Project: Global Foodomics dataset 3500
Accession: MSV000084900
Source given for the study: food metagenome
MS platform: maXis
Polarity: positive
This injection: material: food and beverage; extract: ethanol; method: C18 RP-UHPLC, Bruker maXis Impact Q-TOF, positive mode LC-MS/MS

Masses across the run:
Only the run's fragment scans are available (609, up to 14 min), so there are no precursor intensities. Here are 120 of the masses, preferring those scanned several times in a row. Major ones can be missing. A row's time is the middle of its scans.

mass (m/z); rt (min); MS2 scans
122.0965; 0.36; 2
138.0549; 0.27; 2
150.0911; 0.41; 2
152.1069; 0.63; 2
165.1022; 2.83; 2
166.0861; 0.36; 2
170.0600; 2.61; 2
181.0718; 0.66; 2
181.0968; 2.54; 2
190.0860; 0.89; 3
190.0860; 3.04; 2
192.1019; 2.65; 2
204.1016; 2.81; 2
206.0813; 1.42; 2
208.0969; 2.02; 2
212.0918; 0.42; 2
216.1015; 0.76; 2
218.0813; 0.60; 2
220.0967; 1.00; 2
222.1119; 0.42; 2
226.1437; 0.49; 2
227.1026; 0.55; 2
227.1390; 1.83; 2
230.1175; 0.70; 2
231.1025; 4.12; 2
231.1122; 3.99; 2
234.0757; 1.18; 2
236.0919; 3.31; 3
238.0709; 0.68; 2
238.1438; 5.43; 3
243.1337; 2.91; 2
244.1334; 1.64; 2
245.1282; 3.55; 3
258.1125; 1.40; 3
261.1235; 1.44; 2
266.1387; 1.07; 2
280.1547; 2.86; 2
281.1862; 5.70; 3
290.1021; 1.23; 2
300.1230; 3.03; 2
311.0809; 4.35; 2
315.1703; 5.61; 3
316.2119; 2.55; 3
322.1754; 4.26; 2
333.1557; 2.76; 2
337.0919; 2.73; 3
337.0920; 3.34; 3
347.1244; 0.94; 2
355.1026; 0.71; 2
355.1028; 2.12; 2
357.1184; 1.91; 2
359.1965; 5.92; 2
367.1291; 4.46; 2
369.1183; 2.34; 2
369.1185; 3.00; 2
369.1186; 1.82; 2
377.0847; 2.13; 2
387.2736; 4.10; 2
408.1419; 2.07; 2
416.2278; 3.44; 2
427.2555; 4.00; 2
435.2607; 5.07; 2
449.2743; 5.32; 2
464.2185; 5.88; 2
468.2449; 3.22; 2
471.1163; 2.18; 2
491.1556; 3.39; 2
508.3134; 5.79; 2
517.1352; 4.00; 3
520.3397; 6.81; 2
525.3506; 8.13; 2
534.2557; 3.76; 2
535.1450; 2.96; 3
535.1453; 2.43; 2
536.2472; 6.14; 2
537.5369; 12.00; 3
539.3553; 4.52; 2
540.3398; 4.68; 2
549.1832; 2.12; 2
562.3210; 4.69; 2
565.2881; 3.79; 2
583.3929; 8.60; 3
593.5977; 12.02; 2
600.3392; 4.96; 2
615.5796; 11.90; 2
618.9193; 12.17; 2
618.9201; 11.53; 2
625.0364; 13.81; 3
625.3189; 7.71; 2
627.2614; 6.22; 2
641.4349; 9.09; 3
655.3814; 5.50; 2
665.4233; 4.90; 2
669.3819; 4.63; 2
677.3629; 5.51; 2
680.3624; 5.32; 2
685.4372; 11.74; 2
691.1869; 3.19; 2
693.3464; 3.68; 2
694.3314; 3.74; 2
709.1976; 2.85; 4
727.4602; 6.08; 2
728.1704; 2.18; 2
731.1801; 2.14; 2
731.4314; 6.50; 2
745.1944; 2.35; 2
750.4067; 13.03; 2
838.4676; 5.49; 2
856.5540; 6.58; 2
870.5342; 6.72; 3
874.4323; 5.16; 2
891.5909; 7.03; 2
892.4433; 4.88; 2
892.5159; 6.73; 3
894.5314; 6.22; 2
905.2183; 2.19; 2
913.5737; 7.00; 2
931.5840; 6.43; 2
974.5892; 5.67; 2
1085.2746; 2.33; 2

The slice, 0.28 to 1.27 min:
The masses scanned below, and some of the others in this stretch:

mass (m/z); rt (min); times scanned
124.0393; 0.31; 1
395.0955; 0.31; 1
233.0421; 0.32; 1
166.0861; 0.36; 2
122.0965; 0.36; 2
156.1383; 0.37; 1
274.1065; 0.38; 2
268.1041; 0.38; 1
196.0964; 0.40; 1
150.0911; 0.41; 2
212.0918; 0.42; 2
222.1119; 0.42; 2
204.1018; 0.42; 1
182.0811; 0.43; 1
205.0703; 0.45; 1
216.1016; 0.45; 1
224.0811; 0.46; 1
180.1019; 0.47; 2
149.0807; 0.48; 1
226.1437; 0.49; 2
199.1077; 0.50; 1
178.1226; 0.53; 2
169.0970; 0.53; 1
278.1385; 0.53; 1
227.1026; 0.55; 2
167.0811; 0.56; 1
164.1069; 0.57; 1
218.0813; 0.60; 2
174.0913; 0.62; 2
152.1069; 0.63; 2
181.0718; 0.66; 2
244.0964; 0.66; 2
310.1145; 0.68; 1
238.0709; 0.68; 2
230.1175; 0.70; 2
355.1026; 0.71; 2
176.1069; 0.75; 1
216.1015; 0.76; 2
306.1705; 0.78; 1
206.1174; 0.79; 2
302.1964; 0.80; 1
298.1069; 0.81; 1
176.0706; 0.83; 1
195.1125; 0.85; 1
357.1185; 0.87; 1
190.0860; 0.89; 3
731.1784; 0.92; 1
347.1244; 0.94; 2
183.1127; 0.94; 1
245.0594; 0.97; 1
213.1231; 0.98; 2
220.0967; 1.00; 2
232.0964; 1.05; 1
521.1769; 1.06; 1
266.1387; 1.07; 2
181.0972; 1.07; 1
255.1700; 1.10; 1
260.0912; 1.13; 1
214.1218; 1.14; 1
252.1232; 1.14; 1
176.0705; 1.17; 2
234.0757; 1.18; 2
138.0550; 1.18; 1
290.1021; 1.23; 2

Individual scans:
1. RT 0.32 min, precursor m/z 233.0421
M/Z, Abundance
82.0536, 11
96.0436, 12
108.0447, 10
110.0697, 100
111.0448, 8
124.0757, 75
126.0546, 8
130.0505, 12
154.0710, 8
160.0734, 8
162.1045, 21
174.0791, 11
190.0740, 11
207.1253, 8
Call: Ion formula probably C10H10NaO5+. Another ion of the same compound would help confirm this. Much of the strong signal is not assigned to this ion.

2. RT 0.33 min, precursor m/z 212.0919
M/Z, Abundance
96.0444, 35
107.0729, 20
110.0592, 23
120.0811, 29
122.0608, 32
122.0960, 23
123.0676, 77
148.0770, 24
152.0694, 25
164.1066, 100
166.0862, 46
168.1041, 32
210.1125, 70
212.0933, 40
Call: Likely formula C10H13NO4 ([M+H]+, ion C10H14NO4+).
Peaks:
  212.0933 = C10H14NO4+ precursor
  166.0862 = C9H12NO2+ (loss of CH2O2)
  123.0676 = C7H9NO+•
  122.0960 = C8H12N+ (loss of C2H2O4)
  122.0608 = C7H8NO+ (loss of C3H6O3)
  120.0811 = C8H10N+ (loss of C2H4O4)
  110.0592 = C6H8NO+ (loss of C4H6O3)
  107.0729 = C7H9N+•
  96.0444 = C5H6NO+ (loss of C5H8O3)

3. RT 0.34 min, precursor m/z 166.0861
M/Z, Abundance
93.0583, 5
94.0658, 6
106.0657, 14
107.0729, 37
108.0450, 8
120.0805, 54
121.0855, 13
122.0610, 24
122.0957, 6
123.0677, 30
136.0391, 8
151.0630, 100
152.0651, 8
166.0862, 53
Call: Likely formula C9H11NO2 ([M+H]+, ion C9H12NO2+).
Peaks:
  166.0862 = C9H12NO2+ precursor
  151.0630 = C8H9NO2+•
  136.0391 = C7H6NO2+ (loss of C2H6)
  123.0677 = C7H9NO+•
  122.0957 = C8H12N+ (loss of CO2)
  120.0805 = C8H10N+ (loss of CH2O2)
  108.0450 = C6H6NO+ (loss of C3H6O)
  107.0729 = C7H9N+•
  106.0657 = C7H8N+ (loss of C2H4O2)
  94.0658 = C6H8N+ (loss of C3H4O2)

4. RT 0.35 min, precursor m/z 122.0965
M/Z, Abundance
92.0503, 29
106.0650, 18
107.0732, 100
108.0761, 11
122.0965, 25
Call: Likely formula C8H11N ([M+H]+, ion C8H12N+).
Peaks:
  122.0965 = C8H12N+ precursor
  107.0732 = C7H9N+•
  106.0650 = C7H8N+ (loss of CH4)
  92.0503 = C6H6N+ (loss of C2H6)

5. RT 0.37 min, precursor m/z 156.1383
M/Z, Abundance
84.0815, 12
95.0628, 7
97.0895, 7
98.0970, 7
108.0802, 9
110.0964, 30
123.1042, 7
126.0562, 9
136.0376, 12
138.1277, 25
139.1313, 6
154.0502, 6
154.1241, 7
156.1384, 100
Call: Composition C9H18NO+; not identified further.
Peaks:
  156.1384 = C9H18NO+ precursor
  138.1277 = C9H16N+ (loss of H2O)
  110.0964 = C7H12N+ (loss of C2H6O)
  108.0802 = C7H10N+
  98.0970 = C6H12N+ (loss of C3H6O)
  84.0815 = C5H10N+ (loss of C4H8O)
Candidates for C9H17NO [M+H]+, with the chance of each:
  2,3,4,6,7,8,9,9a-octahydro-1H-quinolizin-1-ol, OC1CCCN2CCCCC12: 0.16
  tashiromine, OCC1CCCN2CCCC12: 0.09
  quinolizidine N-oxide, [O-][N+]12CCCCC1CCCC2: 0.09
  none of these: 0.66

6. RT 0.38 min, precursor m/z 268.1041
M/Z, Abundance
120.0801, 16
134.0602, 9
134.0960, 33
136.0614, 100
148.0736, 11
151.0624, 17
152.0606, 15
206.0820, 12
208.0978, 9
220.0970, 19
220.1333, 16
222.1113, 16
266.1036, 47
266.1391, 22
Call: Ion formula probably C10H14N5O4+.
Peaks:
  151.0624 = C8H9NO2+•
  136.0614 = C5H6N5+ (loss of C5H8O4)
  134.0602 = C8H8NO+ (loss of C2H6N4O3)
  120.0801 = C8H10N+ (loss of C2H4N4O4)

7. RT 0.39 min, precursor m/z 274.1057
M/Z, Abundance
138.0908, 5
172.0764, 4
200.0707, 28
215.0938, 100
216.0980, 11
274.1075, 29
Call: Likely formula C15H15NO4 ([M+H]+, ion C15H16NO4+).
Peaks:
  274.1075 = C15H16NO4+ precursor
  215.0938 = C13H13NO2+•
  200.0707 = C12H10NO2+ (loss of C3H6O2)
  172.0764 = C11H10NO+ (loss of C4H6O3)
  138.0908 = C8H12NO+ (loss of C7H4O3)

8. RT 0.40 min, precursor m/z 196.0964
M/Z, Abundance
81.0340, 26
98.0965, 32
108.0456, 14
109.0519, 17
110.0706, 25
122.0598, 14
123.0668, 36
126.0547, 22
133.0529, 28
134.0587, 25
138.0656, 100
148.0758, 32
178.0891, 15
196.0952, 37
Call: Ion formula probably C10H14NO3+.

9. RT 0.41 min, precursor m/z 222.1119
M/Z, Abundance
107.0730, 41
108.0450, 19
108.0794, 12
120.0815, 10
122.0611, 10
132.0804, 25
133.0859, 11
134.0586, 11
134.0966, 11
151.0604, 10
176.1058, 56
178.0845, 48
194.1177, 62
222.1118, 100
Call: Likely formula C12H15NO3 ([M+H]+, ion C12H16NO3+).
Peaks:
  222.1118 = C12H16NO3+ precursor
  194.1177 = C11H16NO2+ (loss of CO)
  134.0966 = C9H12N+ (loss of C3H4O3)
  132.0804 = C9H10N+ (loss of C3H6O3)
  120.0815 = C8H10N+ (loss of C4H6O3)
  108.0450 = C6H6NO+ (loss of C6H10O2)
  107.0730 = C7H9N+•

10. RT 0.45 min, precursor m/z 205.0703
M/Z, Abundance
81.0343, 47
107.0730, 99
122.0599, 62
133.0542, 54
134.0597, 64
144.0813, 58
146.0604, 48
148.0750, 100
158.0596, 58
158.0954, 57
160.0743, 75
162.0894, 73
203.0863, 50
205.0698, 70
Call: Low-mass fragments fit 122.0599 C7H8NO+. No formula scored well. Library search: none.

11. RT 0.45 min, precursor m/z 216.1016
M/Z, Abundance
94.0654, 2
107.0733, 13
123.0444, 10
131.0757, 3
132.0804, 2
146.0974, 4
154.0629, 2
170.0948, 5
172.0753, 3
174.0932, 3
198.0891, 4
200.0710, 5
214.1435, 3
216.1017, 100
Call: Ion formula probably C13H14NO2+.
Peaks:
  216.1017 = C13H14NO2+ precursor
  200.0710 = C12H10NO2+ (loss of CH4)
  172.0753 = C11H10NO+ (loss of C2H4O)
  132.0804 = C9H10N+ (loss of C4H4O2)
  123.0444 = C7H7O2+ (loss of C6H7N)
  107.0733 = C7H9N+•
  94.0654 = C6H8N+ (loss of C7H6O2)

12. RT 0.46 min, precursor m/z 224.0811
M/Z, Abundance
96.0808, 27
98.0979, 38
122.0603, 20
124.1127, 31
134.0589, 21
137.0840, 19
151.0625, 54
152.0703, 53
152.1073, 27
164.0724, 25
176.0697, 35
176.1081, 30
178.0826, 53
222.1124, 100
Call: Low-mass fragments fit 122.0603 C7H8NO+. No formula scored well. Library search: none.

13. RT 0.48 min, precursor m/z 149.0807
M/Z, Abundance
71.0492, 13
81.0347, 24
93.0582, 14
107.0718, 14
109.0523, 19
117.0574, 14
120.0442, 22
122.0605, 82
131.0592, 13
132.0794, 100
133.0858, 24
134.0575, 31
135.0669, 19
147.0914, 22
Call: Low-mass fragments fit 135.0669 C6H7N4+, 133.0858 C6H13O3+, 71.0492 C4H7O+. No formula scored well. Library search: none.

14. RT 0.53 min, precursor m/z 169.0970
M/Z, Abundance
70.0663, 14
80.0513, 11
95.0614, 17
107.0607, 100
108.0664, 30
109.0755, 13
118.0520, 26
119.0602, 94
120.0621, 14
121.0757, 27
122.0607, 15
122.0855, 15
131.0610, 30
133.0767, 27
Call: Likely formula C8H12N2O2 ([M+H]+, ion C8H13N2O2+).
Peaks:
  133.0767 = C8H9N2+ (loss of 2 H2O)
  122.0607 = C7H8NO+ (loss of CH5NO)
  121.0757 = C7H9N2+ (loss of CH4O2)
  119.0602 = C7H7N2+
  118.0520 = C7H6N2+•
  109.0755 = C6H9N2+ (loss of C2H4O2)
  107.0607 = C6H7N2+ (loss of C2H6O2)
Candidates for C8H12N2O2 [M+H]+, with the chance of each:
  2-[3-(2-hydroxyethyl)pyrazin-2-yl]ethanol, OCCc1nccnc1CCO: 0.32
  none of these: 0.68

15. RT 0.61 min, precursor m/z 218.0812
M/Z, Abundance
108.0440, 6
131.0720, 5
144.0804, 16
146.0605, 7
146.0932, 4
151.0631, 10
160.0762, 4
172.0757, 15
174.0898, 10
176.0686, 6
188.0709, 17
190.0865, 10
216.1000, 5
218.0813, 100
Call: Likely formula C12H11NO3 ([M+H]+, ion C12H12NO3+).
Peaks:
  218.0813 = C12H12NO3+ precursor
  190.0865 = C11H12NO2+ (loss of CO)
  188.0709 = C11H10NO2+ (loss of CH2O)
  172.0757 = C11H10NO+ (loss of CH2O2)
  160.0762 = C10H10NO+ (loss of C2H2O2)
  151.0631 = C8H9NO2+•
  146.0605 = C9H8NO+ (loss of C3H4O2)
  144.0804 = C10H10N+ (loss of C2H2O3)
  131.0720 = C9H9N+•
  108.0440 = C6H6NO+ (loss of C6H6O2)

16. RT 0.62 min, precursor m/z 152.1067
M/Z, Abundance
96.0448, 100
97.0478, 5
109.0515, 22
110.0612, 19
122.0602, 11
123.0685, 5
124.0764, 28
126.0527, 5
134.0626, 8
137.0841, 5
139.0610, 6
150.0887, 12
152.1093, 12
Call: Composition C9H14NO+; not identified further.
Peaks:
  124.0764 = C7H10NO+ (loss of C2H4)
  122.0602 = C7H8NO+ (loss of C2H6)
  109.0515 = C6H7NO+•
  96.0448 = C5H6NO+ (loss of C4H8)
Candidates for C9H13NO [M+H]+, with the chance of each:
  N-butyl-1-(furan-2-yl)methanimine, CCCCN=Cc1ccco1: 0.09
  1-(furan-2-yl)-N-isobutylmethanimine, CC(C)CN=Cc1ccco1: 0.03
  none of these: 0.88

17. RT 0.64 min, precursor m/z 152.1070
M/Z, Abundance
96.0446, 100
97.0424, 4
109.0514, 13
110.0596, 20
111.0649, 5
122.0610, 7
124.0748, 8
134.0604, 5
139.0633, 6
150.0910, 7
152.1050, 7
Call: Ion formula probably C9H14NO+. This spectrum alone may not be enough to confirm it.
Peaks:
  124.0748 = C7H10NO+ (loss of C2H4)
  122.0610 = C7H8NO+ (loss of C2H6)
  110.0596 = C6H8NO+ (loss of C3H6)
  109.0514 = C6H7NO+•
  96.0446 = C5H6NO+ (loss of C4H8)

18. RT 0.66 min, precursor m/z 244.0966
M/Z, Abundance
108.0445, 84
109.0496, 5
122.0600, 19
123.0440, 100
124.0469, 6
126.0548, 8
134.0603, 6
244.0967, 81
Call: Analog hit: Equol | Oc1ccc(C2COc3cc(O)ccc3C2)cc1 | [M+H]+ | delta +0.9952 | +N -CH. Formula C14H13NO3, [M+H]+. Treat the relationship as a lead only.
Peaks:
  244.0967 = C14H14NO3+ precursor
  134.0603 = C8H8NO+ (loss of C6H6O2)
  123.0440 = C7H7O2+ (loss of C7H7NO)
  122.0600 = C7H8NO+ (loss of C7H6O2)
  108.0445 = C6H6NO+ (loss of C8H8O2)

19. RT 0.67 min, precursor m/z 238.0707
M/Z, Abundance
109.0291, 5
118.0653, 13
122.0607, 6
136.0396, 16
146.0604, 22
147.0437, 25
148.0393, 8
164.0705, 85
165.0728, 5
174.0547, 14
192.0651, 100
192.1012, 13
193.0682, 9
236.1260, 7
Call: Likely formula C11H11NO5 ([M+H]+, ion C11H12NO5+).
Peaks:
  192.0651 = C10H10NO3+ (loss of CH2O2)
  174.0547 = C10H8NO2+ (loss of CH2O2 + H2O)
  164.0705 = C9H10NO2+ (loss of C2H2O3)
  148.0393 = C8H6NO2+ (loss of C3H6O3)
  147.0437 = C9H7O2+ (loss of C2H5NO3)
  146.0604 = C9H8NO+ (loss of C2H4O4)
  136.0396 = C7H6NO2+ (loss of C4H6O3)
  122.0607 = C7H8NO+ (loss of C4H4O4)
  118.0653 = C8H8N+ (loss of C3H4O5)
  109.0291 = C6H5O2+ (loss of C5H7NO3)

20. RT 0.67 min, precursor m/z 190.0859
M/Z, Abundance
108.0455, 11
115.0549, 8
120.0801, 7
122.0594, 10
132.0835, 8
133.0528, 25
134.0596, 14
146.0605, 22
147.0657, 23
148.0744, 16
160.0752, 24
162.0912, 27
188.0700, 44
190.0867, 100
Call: Composition C11H12NO2+; not identified further.
Peaks:
  190.0867 = C11H12NO2+ precursor
  162.0912 = C10H12NO+ (loss of CO)
  160.0752 = C10H10NO+ (loss of CH2O)
  146.0605 = C9H8NO+ (loss of C2H4O)
  134.0596 = C8H8NO+ (loss of C3H4O)
  133.0528 = C8H7NO+•
  122.0594 = C7H8NO+ (loss of C4H4O)
  120.0801 = C8H10N+ (loss of C3H2O2)
  115.0549 = C9H7+ (loss of C2H5NO2)

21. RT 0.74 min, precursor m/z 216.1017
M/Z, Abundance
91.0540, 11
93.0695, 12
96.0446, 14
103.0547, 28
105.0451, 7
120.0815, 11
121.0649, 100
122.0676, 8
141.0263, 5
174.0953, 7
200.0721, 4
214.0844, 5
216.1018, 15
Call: Likely formula C13H13NO2 ([M+H]+, ion C13H14NO2+). This scan alone may not settle the call.
Peaks:
  216.1018 = C13H14NO2+ precursor
  121.0649 = C8H9O+ (loss of C5H5NO)
  120.0815 = C8H10N+ (loss of C5H4O2)
  103.0547 = C8H7+ (loss of C5H7NO2)
  96.0446 = C5H6NO+ (loss of C8H8O)
  93.0695 = C7H9+ (loss of C6H5NO2)
  91.0540 = C7H7+ (loss of C6H7NO2)
Candidates for C13H14NO2 [M]+, with the chance of each:
  Oc1ccc(CC[n+]2cccc(O)c2)cc1 (in silico): 0.17
  none of these: 0.83

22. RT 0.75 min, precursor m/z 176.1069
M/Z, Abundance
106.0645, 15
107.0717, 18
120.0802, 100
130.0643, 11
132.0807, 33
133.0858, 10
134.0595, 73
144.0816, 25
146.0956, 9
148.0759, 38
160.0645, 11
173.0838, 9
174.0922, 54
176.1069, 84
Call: Likely formula C11H13NO ([M+H]+, ion C11H14NO+).
Peaks:
  176.1069 = C11H14NO+ precursor
  148.0759 = C9H10NO+ (loss of C2H4)
  146.0956 = C10H12N+ (loss of CH2O)
  144.0816 = C10H10N+ (loss of CH4O)
  134.0595 = C8H8NO+ (loss of C3H6)
  132.0807 = C9H10N+ (loss of C2H4O)
  130.0643 = C9H8N+ (loss of C2H6O)
  120.0802 = C8H10N+ (loss of C3H4O)
  106.0645 = C7H8N+ (loss of C4H6O)

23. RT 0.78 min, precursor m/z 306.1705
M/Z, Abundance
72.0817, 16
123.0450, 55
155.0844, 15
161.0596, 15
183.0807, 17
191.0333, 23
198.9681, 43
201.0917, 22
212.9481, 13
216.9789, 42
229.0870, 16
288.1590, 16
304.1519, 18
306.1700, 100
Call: Ion formula probably C17H24NO4+.

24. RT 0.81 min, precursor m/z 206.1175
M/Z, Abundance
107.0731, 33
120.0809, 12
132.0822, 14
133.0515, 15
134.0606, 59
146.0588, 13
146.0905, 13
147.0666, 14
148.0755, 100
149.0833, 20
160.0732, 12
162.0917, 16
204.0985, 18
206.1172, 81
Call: Likely formula C12H15NO2 ([M+H]+, ion C12H16NO2+).
Peaks:
  206.1172 = C12H16NO2+ precursor
  162.0917 = C10H12NO+ (loss of C2H4O)
  149.0833 = C9H11NO+•
  148.0755 = C9H10NO+ (loss of C3H6O)
  134.0606 = C8H8NO+ (loss of C4H8O)
  133.0515 = C8H7NO+•
  120.0809 = C8H10N+ (loss of C4H6O2)
  107.0731 = C7H9N+•

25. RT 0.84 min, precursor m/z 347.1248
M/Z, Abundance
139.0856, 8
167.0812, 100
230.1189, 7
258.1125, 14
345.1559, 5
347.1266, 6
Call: Likely formula C17H18N2O6 ([M+H]+, ion C17H19N2O6+).
Peaks:
  347.1266 = C17H19N2O6+ precursor
  258.1125 = C15H16NO3+ (loss of C2H3NO3)
  167.0812 = C8H11N2O2+ (loss of C9H8O4)
  139.0856 = C7H11N2O+

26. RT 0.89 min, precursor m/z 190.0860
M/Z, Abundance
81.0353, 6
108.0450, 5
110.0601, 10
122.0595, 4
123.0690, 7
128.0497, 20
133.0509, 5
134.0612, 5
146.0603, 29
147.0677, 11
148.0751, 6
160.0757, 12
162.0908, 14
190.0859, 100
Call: Composition C11H12NO2+; not identified further.
Peaks:
  190.0859 = C11H12NO2+ precursor
  162.0908 = C10H12NO+ (loss of CO)
  160.0757 = C10H10NO+ (loss of CH2O)
  148.0751 = C9H10NO+ (loss of C2H2O)
  147.0677 = C9H9NO+•
  146.0603 = C9H8NO+ (loss of C2H4O)
  128.0497 = C9H6N+ (loss of C2H6O2)
  122.0595 = C7H8NO+ (loss of C4H4O)
  110.0601 = C6H8NO+ (loss of C5H4O)
  108.0450 = C6H6NO+ (loss of C5H6O)

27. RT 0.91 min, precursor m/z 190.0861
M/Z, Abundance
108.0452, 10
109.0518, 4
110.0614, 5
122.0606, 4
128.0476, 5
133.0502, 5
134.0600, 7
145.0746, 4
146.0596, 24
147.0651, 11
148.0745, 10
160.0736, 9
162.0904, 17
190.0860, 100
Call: Ion formula probably C11H12NO2+. Another ion of the same compound would help confirm this.
Peaks:
  190.0860 = C11H12NO2+ precursor
  162.0904 = C10H12NO+ (loss of CO)
  146.0596 = C9H8NO+ (loss of C2H4O)
  134.0600 = C8H8NO+ (loss of C3H4O)
  122.0606 = C7H8NO+ (loss of C4H4O)
  109.0518 = C6H7NO+•
  108.0452 = C6H6NO+ (loss of C5H6O)

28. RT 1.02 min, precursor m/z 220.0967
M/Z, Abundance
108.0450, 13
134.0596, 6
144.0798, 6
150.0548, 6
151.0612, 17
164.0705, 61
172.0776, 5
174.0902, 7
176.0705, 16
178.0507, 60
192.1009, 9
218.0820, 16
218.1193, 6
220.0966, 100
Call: Ion formula probably C12H14NO3+. Another ion of the same compound would help confirm this.
Peaks:
  220.0966 = C12H14NO3+ precursor
  192.1009 = C11H14NO2+ (loss of CO)
  178.0507 = C9H8NO3+ (loss of C3H6)
  176.0705 = C10H10NO2+ (loss of C2H4O)
  164.0705 = C9H10NO2+ (loss of C3H4O)
  150.0548 = C8H8NO2+ (loss of C4H6O)
  144.0798 = C10H10N+ (loss of C2H4O3)
  134.0596 = C8H8NO+ (loss of C4H6O2)
  108.0450 = C6H6NO+ (loss of C6H8O2)

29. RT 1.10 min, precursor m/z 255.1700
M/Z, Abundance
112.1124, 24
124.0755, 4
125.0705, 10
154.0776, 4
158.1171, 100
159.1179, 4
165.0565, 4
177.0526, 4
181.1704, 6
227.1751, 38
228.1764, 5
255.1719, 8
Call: Mass differences fit CO to 227.1751. Ranked ion formulas (unconfirmed): C13H23N2O3+, score 0.53. If right, neutral C13H22N2O3, [M+H]+. Under C13H23N2O3+: assigned product ions: 227.1751 C12H23N2O2+, 181.1704 C11H21N2+, 158.1171 C8H16NO2+, 125.0705 C6H9N2O+, 124.0755 C7H10NO+, 112.1124 C7H14N+. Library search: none.

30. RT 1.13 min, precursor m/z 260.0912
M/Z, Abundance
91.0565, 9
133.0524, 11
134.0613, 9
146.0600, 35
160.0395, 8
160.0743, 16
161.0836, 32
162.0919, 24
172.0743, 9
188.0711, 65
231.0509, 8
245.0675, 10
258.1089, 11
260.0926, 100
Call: Likely formula C14H13NO4 ([M+H]+, ion C14H14NO4+).
Peaks:
  260.0926 = C14H14NO4+ precursor
  245.0675 = C13H11NO4+•
  188.0711 = C11H10NO2+ (loss of C3H4O2)
  162.0919 = C10H12NO+ (loss of C4H2O3)
  161.0836 = C10H11NO+•
  160.0395 = C9H6NO2+ (loss of C5H8O2)
  146.0600 = C9H8NO+ (loss of C5H6O3)
  133.0524 = C8H7NO+•

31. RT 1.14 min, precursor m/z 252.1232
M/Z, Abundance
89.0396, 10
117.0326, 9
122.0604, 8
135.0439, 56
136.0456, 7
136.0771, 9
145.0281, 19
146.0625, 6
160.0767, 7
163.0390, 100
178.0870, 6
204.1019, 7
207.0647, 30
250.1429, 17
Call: Composition C13H18NO4+; not identified further.
Peaks:
  207.0647 = C11H11O4+ (loss of C2H7N)
  204.1019 = C12H14NO2+ (loss of CH4O2)
  178.0870 = C10H12NO2+ (loss of C3H6O2)
  163.0390 = C9H7O3+ (loss of C4H11NO)
  135.0439 = C8H7O2+ (loss of C5H11NO2)
  122.0604 = C7H8NO+ (loss of C6H10O3)
  117.0326 = C8H5O+ (loss of C5H13NO3)

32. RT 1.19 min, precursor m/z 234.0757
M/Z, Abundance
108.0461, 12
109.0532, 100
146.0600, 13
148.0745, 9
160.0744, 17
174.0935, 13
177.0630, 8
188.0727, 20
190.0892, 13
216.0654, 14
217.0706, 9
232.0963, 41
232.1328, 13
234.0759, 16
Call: Ion formula probably C12H12NO4+. This spectrum alone may not be enough to confirm it.

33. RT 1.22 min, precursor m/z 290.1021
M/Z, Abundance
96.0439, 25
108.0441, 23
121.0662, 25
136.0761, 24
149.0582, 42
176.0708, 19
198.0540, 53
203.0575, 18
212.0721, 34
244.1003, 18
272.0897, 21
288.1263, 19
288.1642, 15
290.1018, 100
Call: Low-mass fragments fit 136.0761 C8H10NO+, 108.0441 C6H6NO+. No formula scored well. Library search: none.

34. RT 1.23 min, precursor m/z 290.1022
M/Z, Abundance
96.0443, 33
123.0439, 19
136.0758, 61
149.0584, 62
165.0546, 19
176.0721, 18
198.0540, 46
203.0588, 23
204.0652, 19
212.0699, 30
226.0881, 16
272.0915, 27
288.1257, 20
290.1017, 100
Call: Mass differences fit H2O to 272.0915. Low-mass fragments fit 136.0758 C8H10NO+, 123.0439 C7H7O2+, 96.0443 C5H6NO+. No formula scored well. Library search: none.

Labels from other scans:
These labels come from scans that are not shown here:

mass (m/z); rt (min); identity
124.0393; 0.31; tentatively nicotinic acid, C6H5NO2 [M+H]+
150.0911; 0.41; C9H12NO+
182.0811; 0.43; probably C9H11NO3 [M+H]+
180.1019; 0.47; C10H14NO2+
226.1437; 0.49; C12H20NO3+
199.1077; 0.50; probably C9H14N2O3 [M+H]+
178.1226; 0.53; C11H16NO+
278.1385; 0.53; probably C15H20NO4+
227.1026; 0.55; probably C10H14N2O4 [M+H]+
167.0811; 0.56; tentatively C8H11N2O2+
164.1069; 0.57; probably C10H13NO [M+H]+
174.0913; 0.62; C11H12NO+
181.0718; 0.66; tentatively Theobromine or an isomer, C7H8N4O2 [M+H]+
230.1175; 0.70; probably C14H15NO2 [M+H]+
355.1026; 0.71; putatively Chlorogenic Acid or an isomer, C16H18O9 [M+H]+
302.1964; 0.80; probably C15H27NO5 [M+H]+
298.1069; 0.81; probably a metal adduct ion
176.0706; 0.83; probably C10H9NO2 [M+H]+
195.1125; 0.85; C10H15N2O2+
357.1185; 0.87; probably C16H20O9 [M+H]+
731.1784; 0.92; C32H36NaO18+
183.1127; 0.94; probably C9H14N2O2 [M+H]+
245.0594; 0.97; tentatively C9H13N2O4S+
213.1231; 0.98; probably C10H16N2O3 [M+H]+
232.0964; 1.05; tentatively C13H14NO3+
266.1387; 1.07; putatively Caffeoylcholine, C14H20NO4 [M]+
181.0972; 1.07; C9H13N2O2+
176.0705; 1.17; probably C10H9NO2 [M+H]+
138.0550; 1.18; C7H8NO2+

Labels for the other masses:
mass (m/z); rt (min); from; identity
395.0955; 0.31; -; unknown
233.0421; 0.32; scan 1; tentatively C10H10NaO5+ (the spectrum may be mixed)
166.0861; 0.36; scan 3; probably C9H11NO2 [M+H]+
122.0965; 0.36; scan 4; probably C8H11N [M+H]+
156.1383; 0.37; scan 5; C9H18NO+
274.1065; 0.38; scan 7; probably C15H15NO4 [M+H]+
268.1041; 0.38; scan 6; tentatively C10H14N5O4+
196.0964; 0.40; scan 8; tentatively C10H14NO3+
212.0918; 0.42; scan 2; probably C10H13NO4 [M+H]+
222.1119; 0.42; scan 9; probably C12H15NO3 [M+H]+
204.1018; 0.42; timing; probably [M+H-H2O]+ of the molecule that gives 222.1119 (C12H15NO3)
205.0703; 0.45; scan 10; unknown
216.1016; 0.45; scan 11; tentatively C13H14NO2+
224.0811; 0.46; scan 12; unknown
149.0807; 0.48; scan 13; unknown
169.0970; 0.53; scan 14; probably C8H12N2O2 [M+H]+
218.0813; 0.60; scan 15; probably C12H11NO3 [M+H]+
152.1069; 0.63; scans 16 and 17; C9H14NO+
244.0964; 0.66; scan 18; probably C14H13NO3 [M+H]+
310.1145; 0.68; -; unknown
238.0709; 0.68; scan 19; probably C11H11NO5 [M+H]+
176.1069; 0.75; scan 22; probably C11H13NO [M+H]+
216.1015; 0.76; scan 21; probably C13H13NO2 [M+H]+
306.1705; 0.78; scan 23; tentatively C17H24NO4+
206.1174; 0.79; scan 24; probably C12H15NO2 [M+H]+
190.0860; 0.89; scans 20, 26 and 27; C11H12NO2+
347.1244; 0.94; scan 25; probably C17H18N2O6 [M+H]+
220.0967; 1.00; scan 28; tentatively C12H14NO3+
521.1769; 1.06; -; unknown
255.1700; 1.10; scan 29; unknown
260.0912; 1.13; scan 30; probably C14H13NO4 [M+H]+
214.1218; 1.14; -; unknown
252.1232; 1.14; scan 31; C13H18NO4+
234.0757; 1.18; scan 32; tentatively C12H12NO4+
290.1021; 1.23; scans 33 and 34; unknown

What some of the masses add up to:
- At 0.42 min, 2 masses probably come from one molecule, C12H15NO3: 222.1119 [M+H]+ and 204.1018 [M+H-H2O]+.